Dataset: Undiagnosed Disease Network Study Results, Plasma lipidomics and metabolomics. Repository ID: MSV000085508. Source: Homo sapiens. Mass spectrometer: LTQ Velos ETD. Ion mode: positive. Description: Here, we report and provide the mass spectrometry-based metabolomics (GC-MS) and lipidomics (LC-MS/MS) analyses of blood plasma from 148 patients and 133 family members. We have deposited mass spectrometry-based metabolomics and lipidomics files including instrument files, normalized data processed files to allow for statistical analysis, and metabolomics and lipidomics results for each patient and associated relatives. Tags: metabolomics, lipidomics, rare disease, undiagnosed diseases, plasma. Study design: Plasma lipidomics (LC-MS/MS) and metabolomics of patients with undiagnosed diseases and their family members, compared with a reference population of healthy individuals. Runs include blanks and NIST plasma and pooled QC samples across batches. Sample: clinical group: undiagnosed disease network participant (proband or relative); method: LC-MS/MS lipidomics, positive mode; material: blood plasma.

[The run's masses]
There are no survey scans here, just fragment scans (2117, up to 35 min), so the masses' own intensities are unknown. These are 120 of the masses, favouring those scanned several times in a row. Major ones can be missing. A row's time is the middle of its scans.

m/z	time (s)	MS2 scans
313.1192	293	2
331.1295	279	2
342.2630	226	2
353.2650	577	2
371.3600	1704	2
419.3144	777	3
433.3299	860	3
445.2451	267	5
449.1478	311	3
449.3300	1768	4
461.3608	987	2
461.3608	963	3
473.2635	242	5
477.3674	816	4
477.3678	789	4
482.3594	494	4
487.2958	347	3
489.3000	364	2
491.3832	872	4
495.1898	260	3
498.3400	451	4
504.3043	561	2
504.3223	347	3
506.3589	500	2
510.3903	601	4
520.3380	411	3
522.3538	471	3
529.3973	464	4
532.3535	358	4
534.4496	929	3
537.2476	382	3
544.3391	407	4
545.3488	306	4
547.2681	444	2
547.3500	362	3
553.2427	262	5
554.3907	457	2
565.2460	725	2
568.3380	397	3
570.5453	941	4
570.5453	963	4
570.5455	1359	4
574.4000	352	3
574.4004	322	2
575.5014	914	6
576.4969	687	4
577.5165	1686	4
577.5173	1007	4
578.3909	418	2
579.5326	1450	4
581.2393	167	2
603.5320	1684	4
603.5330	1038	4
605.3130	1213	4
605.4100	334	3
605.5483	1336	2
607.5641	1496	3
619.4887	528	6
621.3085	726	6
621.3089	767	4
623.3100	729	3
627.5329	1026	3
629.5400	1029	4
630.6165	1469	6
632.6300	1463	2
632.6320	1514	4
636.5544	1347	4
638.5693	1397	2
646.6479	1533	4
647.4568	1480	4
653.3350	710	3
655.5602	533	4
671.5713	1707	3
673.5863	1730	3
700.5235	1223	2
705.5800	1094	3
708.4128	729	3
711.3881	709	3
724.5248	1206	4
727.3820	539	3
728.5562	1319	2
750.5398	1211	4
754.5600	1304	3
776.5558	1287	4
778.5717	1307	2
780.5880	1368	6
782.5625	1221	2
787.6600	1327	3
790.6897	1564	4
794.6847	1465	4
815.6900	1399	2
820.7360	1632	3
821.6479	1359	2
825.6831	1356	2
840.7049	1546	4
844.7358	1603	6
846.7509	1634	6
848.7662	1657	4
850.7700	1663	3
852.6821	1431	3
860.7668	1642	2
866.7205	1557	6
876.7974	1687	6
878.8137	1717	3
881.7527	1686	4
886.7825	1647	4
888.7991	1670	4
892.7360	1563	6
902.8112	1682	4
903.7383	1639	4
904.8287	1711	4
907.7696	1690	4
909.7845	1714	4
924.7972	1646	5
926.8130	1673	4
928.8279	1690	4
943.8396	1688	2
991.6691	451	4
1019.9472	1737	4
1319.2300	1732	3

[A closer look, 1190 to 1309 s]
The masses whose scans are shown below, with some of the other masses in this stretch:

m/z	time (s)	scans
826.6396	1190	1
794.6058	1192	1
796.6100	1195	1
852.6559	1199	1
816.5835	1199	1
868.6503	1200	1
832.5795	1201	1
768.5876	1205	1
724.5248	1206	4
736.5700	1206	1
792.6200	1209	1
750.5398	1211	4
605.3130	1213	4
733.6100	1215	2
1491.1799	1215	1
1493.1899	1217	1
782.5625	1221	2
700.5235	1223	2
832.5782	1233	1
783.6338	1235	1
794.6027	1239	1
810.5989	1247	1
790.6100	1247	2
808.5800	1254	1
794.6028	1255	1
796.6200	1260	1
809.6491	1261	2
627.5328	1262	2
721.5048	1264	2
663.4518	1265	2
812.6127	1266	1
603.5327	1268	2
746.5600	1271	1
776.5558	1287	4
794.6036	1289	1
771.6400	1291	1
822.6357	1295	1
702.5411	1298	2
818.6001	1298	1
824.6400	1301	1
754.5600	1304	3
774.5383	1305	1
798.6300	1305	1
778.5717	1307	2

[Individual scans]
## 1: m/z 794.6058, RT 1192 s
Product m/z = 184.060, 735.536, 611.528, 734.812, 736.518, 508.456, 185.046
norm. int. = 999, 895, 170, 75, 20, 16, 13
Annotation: Tentatively the lipid PC 38:3 (C46H86NO8P, [M+H-H2O]+). A better scan would help confirm this.
Peaks: 184.060 C8H10NO4+; 611.528 C40H69NO3+•

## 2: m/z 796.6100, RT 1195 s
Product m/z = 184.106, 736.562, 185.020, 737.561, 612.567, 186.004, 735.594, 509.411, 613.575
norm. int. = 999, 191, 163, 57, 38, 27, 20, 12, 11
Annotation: Best ion formula, uncertain: C46H85NO7P+. The selected precursor is its M+2 isotope peak.

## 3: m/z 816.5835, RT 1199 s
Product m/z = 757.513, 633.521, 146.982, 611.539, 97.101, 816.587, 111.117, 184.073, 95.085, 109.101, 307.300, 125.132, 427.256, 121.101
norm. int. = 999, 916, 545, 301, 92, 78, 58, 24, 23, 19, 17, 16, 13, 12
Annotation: Likely formula C46H84NO7P ([M+Na]+, ion C46H84NNaO7P+). Likely class: Glycerophospholipids.
Peaks: 97.101 C7H13+; 111.117 C8H15+; 146.982 C2H5NaO4P+; 611.539 C41H71O3+; 757.513 C43H75NaO7P+; 816.587 C46H84NNaO7P+ (precursor)

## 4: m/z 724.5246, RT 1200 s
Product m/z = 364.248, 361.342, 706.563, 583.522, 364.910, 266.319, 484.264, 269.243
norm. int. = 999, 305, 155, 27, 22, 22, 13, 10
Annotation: The ion is C41H75NO7P+. Likely class: Glycerophospholipids. A better scan would help confirm this.
Peaks: 364.248 C21H34NO4+

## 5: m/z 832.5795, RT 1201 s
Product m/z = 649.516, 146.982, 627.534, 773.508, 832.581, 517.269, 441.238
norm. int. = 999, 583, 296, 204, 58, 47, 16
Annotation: Tentatively the lipid PC 38:4 (C46H84NO8P, [M+Na]+).
Peaks: 146.982 C2H5NaO4P+; 517.269 C27H43NaO6P+; 627.534 C41H71O4+; 773.508 C43H75NaO8P+; 832.581 C46H84NNaO8P+ (precursor)

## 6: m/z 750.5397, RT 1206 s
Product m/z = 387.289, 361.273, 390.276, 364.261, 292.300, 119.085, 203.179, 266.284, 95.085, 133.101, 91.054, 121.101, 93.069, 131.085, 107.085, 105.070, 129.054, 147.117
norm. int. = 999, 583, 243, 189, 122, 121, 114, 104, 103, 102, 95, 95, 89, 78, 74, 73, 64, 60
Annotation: The ion is C43H77NO7P+. Likely class: Glycerophospholipids.
Peaks: 91.054 C7H7+; 93.069 C7H9+; 95.085 C7H11+; 105.070 C8H9+; 107.085 C8H11+; 119.085 C9H11+; 121.101 C9H13+; 129.054 C6H9O3+; 131.085 C10H11+; 133.101 C10H13+; 147.117 C11H15+; 203.179 C15H23+; 266.284 C18H36N+; 292.300 C20H38N+; 361.273 C23H37O3+; 364.261 C18H39NO4P+; 387.289 C25H39O3+; 390.276 C20H41NO4P+

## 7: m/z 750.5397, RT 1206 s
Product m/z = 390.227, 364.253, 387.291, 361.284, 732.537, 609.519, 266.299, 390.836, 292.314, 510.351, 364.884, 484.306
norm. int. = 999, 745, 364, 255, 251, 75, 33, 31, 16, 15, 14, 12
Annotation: The ion is C43H77NO7P+.

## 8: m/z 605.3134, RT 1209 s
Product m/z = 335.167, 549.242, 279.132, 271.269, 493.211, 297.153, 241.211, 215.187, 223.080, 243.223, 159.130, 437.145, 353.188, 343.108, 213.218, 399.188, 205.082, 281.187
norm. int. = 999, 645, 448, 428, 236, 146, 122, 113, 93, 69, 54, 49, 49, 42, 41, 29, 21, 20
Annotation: The ion is C33H51O6P2+. A better scan would help confirm this.

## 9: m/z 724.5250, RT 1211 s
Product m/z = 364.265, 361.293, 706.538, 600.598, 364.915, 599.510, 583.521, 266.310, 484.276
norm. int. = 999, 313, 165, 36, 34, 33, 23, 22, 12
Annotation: Best ion formula, uncertain: C41H75NO7P+. A better scan would help confirm this.

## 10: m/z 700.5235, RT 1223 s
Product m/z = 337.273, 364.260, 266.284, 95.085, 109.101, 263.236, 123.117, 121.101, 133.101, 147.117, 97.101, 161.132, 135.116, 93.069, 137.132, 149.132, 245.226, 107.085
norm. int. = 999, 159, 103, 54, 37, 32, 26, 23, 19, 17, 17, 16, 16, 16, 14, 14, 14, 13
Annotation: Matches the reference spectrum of PE O-34:3: C39H74NO7P, ion [M+H]+. Compound class: ether phosphatidylethanolamine.
Peaks: 93.069 C7H9+; 95.085 C7H11+; 97.101 C7H13+; 107.085 C8H11+; 109.101 C8H13+; 121.101 C9H13+; 123.117 C9H15+; 133.101 C10H13+; 135.116 C10H15+; 137.132 C10H17+; 147.117 C11H15+; 149.132 C11H17+; 161.132 C12H17+; 245.226 C18H29+; 263.236 C18H31O+; 266.284 C18H36N+; 337.273 C21H37O3+; 364.260 C18H39NO4P+

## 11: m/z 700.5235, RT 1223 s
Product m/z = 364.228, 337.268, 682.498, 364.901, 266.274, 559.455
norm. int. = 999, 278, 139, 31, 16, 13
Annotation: Best ion formula, uncertain: C39H75NO7P+. A better scan would help confirm this.

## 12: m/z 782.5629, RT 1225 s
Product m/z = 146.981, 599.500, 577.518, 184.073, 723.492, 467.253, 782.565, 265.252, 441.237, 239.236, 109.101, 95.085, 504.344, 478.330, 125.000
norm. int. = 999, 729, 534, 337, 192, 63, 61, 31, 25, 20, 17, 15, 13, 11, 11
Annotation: Lipid PC 34:1 (C42H82NO8P, [M+Na]+); chains and positions are not fixed.
Peaks: 146.981 C2H5NaO4P+; 467.253 C23H41NaO6P+; 577.518 C37H69O4+; 599.500 C37H68NaO4+; 723.492 C39H73NaO8P+; 782.565 C42H82NNaO8P+ (precursor)

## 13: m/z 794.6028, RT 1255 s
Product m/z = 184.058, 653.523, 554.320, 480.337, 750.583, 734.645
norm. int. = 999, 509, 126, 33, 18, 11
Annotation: Best ion formula, uncertain: C46H85NO7P+.

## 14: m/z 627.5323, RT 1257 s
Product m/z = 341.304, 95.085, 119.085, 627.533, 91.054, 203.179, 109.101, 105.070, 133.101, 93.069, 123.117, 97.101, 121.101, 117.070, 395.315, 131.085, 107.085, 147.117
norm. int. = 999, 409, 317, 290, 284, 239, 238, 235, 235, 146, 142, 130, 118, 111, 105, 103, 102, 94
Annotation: The ion is C41H71O4+. Likely class: Glycerolipids.
Peaks: 91.054 C7H7+; 93.069 C7H9+; 95.085 C7H11+; 97.101 C7H13+; 105.070 C8H9+; 107.085 C8H11+; 109.101 C8H13+; 117.070 C9H9+; 119.085 C9H11+; 121.101 C9H13+; 123.117 C9H15+; 131.085 C10H11+; 133.101 C10H13+; 147.117 C11H15+; 203.179 C15H23+; 341.304 C21H41O3+; 395.315 C24H43O4+; 627.533 C41H71O4+ (precursor)

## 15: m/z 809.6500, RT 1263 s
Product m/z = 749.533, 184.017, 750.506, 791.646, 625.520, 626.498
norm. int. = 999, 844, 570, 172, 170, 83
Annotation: Best ion formula, uncertain: C47H90N2O6P+. A better scan would help confirm this. Much of the strong signal is not assigned to this ion.

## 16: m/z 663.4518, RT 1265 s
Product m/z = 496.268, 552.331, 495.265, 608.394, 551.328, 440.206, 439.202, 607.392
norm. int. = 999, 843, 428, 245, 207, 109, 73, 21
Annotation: [M+H]+ of C42H63O4P, probably Tris(2,4-di-tert-butylphenyl)phosphate, CC(C)(C)c1ccc(OP(=O)(Oc2ccc(C(C)(C)C)cc2C(C)(C)C)Oc2ccc(C(C)(C)C)cc2C(C)(C)C)c(C(C)(C)C)c1.

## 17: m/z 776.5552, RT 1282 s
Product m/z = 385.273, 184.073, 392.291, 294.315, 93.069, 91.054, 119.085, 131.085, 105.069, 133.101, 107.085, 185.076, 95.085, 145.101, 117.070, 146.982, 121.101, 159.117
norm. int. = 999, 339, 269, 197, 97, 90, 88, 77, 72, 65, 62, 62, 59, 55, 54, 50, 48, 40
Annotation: The ion is C45H79NO7P+. Likely class: Glycerophospholipids.
Peaks: 91.054 C7H7+; 93.069 C7H9+; 95.085 C7H11+; 105.069 C8H9+; 107.085 C8H11+; 117.070 C9H9+; 119.085 C9H11+; 121.101 C9H13+; 131.085 C10H11+; 133.101 C10H13+; 145.101 C11H13+; 159.117 C12H15+; 184.073 C5H15NO4P+; 294.315 C20H40N+; 385.273 C25H37O3+; 392.291 C20H43NO4P+

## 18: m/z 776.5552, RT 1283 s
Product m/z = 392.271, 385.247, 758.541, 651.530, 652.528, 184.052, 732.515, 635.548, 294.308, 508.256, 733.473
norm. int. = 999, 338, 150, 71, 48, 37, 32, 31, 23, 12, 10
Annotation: Best ion formula, uncertain: C45H79NO7P+. Likely class: Glycerophospholipids. A better scan would help confirm this.

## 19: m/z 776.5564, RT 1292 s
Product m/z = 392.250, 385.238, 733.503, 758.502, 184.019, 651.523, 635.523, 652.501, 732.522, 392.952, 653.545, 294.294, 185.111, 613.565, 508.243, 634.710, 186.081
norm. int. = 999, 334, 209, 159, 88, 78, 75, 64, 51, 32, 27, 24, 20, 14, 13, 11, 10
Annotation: Tentatively the lipid PE 40:5 (C45H80NO8P, [M+H-H2O]+). A better scan would help confirm this.
Peaks: 385.238 C24H33O4+; 733.503 C42H72NO7P+•

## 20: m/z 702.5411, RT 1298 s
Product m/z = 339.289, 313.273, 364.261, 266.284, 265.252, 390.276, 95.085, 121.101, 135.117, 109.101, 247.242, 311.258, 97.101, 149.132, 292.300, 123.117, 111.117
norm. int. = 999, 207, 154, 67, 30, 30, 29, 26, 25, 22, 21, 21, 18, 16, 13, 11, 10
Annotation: Likely formula C39H76NO7P ([M+H]+, ion C39H77NO7P+). Likely class: Glycerophospholipids.
Peaks: 266.284 C18H36N+; 313.273 C19H37O3+; 339.289 C21H39O3+; 364.261 C18H39NO4P+

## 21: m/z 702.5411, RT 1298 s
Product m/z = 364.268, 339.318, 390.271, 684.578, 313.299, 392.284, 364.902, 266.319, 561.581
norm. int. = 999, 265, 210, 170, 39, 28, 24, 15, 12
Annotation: Best ion formula, uncertain: C39H77NO7P+.

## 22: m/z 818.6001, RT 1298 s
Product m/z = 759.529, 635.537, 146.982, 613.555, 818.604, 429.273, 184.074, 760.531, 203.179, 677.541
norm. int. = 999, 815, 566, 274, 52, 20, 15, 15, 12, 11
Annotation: Likely formula C46H86NO7P ([M+Na]+, ion C46H86NNaO7P+). Likely class: Glycerophospholipids.
Peaks: 146.982 C2H5NaO4P+; 613.555 C41H73O3+; 759.529 C43H77NaO7P+; 818.604 C46H86NNaO7P+ (precursor)

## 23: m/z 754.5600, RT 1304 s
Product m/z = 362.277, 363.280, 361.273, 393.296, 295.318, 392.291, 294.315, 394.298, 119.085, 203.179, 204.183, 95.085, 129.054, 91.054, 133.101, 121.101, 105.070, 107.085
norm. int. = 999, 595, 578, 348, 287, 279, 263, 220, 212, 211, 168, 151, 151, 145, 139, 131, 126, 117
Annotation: Small ions: 133.101 C10H13+, 129.054 C6H9O3+, 121.101 C9H13+, 119.085 C9H11+, 107.085 C8H11+, 105.070 C8H9+, 95.085 C7H11+, 91.054 C7H7+.

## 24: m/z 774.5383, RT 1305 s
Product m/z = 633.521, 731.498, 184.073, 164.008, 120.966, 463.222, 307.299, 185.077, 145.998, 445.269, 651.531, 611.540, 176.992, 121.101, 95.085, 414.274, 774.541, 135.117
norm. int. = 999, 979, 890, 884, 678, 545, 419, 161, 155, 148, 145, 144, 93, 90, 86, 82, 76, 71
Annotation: Level 4: C45H77NO7P+.
Peaks: 95.085 C7H11+; 121.101 C9H13+; 135.117 C10H15+; 184.073 C5H15NO4P+; 307.299 C21H39O+; 445.269 C23H42O6P+; 611.540 C41H71O3+; 651.531 C43H71O4+; 731.498 C43H72O7P+; 774.541 C45H77NO7P+ (precursor)

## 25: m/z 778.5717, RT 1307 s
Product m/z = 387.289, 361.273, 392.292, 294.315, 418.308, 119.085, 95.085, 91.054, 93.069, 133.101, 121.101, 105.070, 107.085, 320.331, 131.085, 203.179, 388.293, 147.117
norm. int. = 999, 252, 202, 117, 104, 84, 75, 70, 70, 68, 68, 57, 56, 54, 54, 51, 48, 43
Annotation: The ion is C45H81NO7P+. Likely class: Glycerophospholipids.
Peaks: 91.054 C7H7+; 93.069 C7H9+; 95.085 C7H11+; 105.070 C8H9+; 107.085 C8H11+; 119.085 C9H11+; 121.101 C9H13+; 131.085 C10H11+; 133.101 C10H13+; 147.117 C11H15+; 203.179 C15H23+; 294.315 C20H40N+; 320.331 C22H42N+; 361.273 C23H37O3+; 387.289 C25H39O3+; 392.292 C20H43NO4P+; 418.308 C22H45NO4P+

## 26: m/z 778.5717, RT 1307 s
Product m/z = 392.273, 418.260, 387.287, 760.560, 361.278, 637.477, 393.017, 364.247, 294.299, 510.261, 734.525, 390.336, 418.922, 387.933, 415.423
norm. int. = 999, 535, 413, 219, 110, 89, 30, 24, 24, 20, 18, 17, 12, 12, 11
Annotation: Best ion formula, uncertain: C45H81NO7P+. A better scan would help confirm this.

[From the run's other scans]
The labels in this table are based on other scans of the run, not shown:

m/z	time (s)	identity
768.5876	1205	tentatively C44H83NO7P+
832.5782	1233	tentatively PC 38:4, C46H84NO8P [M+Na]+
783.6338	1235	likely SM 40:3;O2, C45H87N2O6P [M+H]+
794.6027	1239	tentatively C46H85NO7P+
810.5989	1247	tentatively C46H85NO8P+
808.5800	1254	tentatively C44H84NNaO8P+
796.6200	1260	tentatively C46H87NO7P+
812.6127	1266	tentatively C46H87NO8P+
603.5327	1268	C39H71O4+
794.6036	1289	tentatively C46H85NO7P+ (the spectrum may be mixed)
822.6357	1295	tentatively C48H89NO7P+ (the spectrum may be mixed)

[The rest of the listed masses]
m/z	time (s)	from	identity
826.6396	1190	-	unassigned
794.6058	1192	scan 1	tentatively PC 38:3, C46H86NO8P [M+H-H2O]+
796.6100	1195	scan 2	perhaps an isotope peak of C46H85NO7P+
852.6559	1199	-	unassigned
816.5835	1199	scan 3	probably C46H84NO7P [M+Na]+
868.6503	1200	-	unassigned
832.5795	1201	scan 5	tentatively PC 38:4, C46H84NO8P [M+Na]+
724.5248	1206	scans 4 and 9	probably C41H75NO7P+
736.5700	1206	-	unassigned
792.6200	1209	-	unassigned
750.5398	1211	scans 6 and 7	C43H77NO7P+
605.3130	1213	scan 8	probably C33H51O6P2+
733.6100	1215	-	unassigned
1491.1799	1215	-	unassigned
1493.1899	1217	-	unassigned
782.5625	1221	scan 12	PC 34:1, C42H82NO8P [M+Na]+
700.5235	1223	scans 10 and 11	putatively PE O-34:3, C39H74NO7P [M+H]+
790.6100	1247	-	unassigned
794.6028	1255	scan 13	tentatively C46H85NO7P+
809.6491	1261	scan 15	tentatively C47H90N2O6P+ (the spectrum may be mixed)
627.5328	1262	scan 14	C41H71O4+
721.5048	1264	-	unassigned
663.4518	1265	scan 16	likely Tris(2,4-di-tert-butylphenyl)phosphate, C42H63O4P [M+H]+, usually a lab contaminant
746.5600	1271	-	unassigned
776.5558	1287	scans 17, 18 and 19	tentatively PE 40:5, C45H80NO8P [M+H-H2O]+
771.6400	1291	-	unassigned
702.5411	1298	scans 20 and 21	probably C39H76NO7P [M+H]+
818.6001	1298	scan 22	probably C46H86NO7P [M+Na]+
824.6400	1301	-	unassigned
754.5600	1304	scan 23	unassigned
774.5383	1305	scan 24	C45H77NO7P+
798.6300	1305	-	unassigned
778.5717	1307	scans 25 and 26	C45H81NO7P+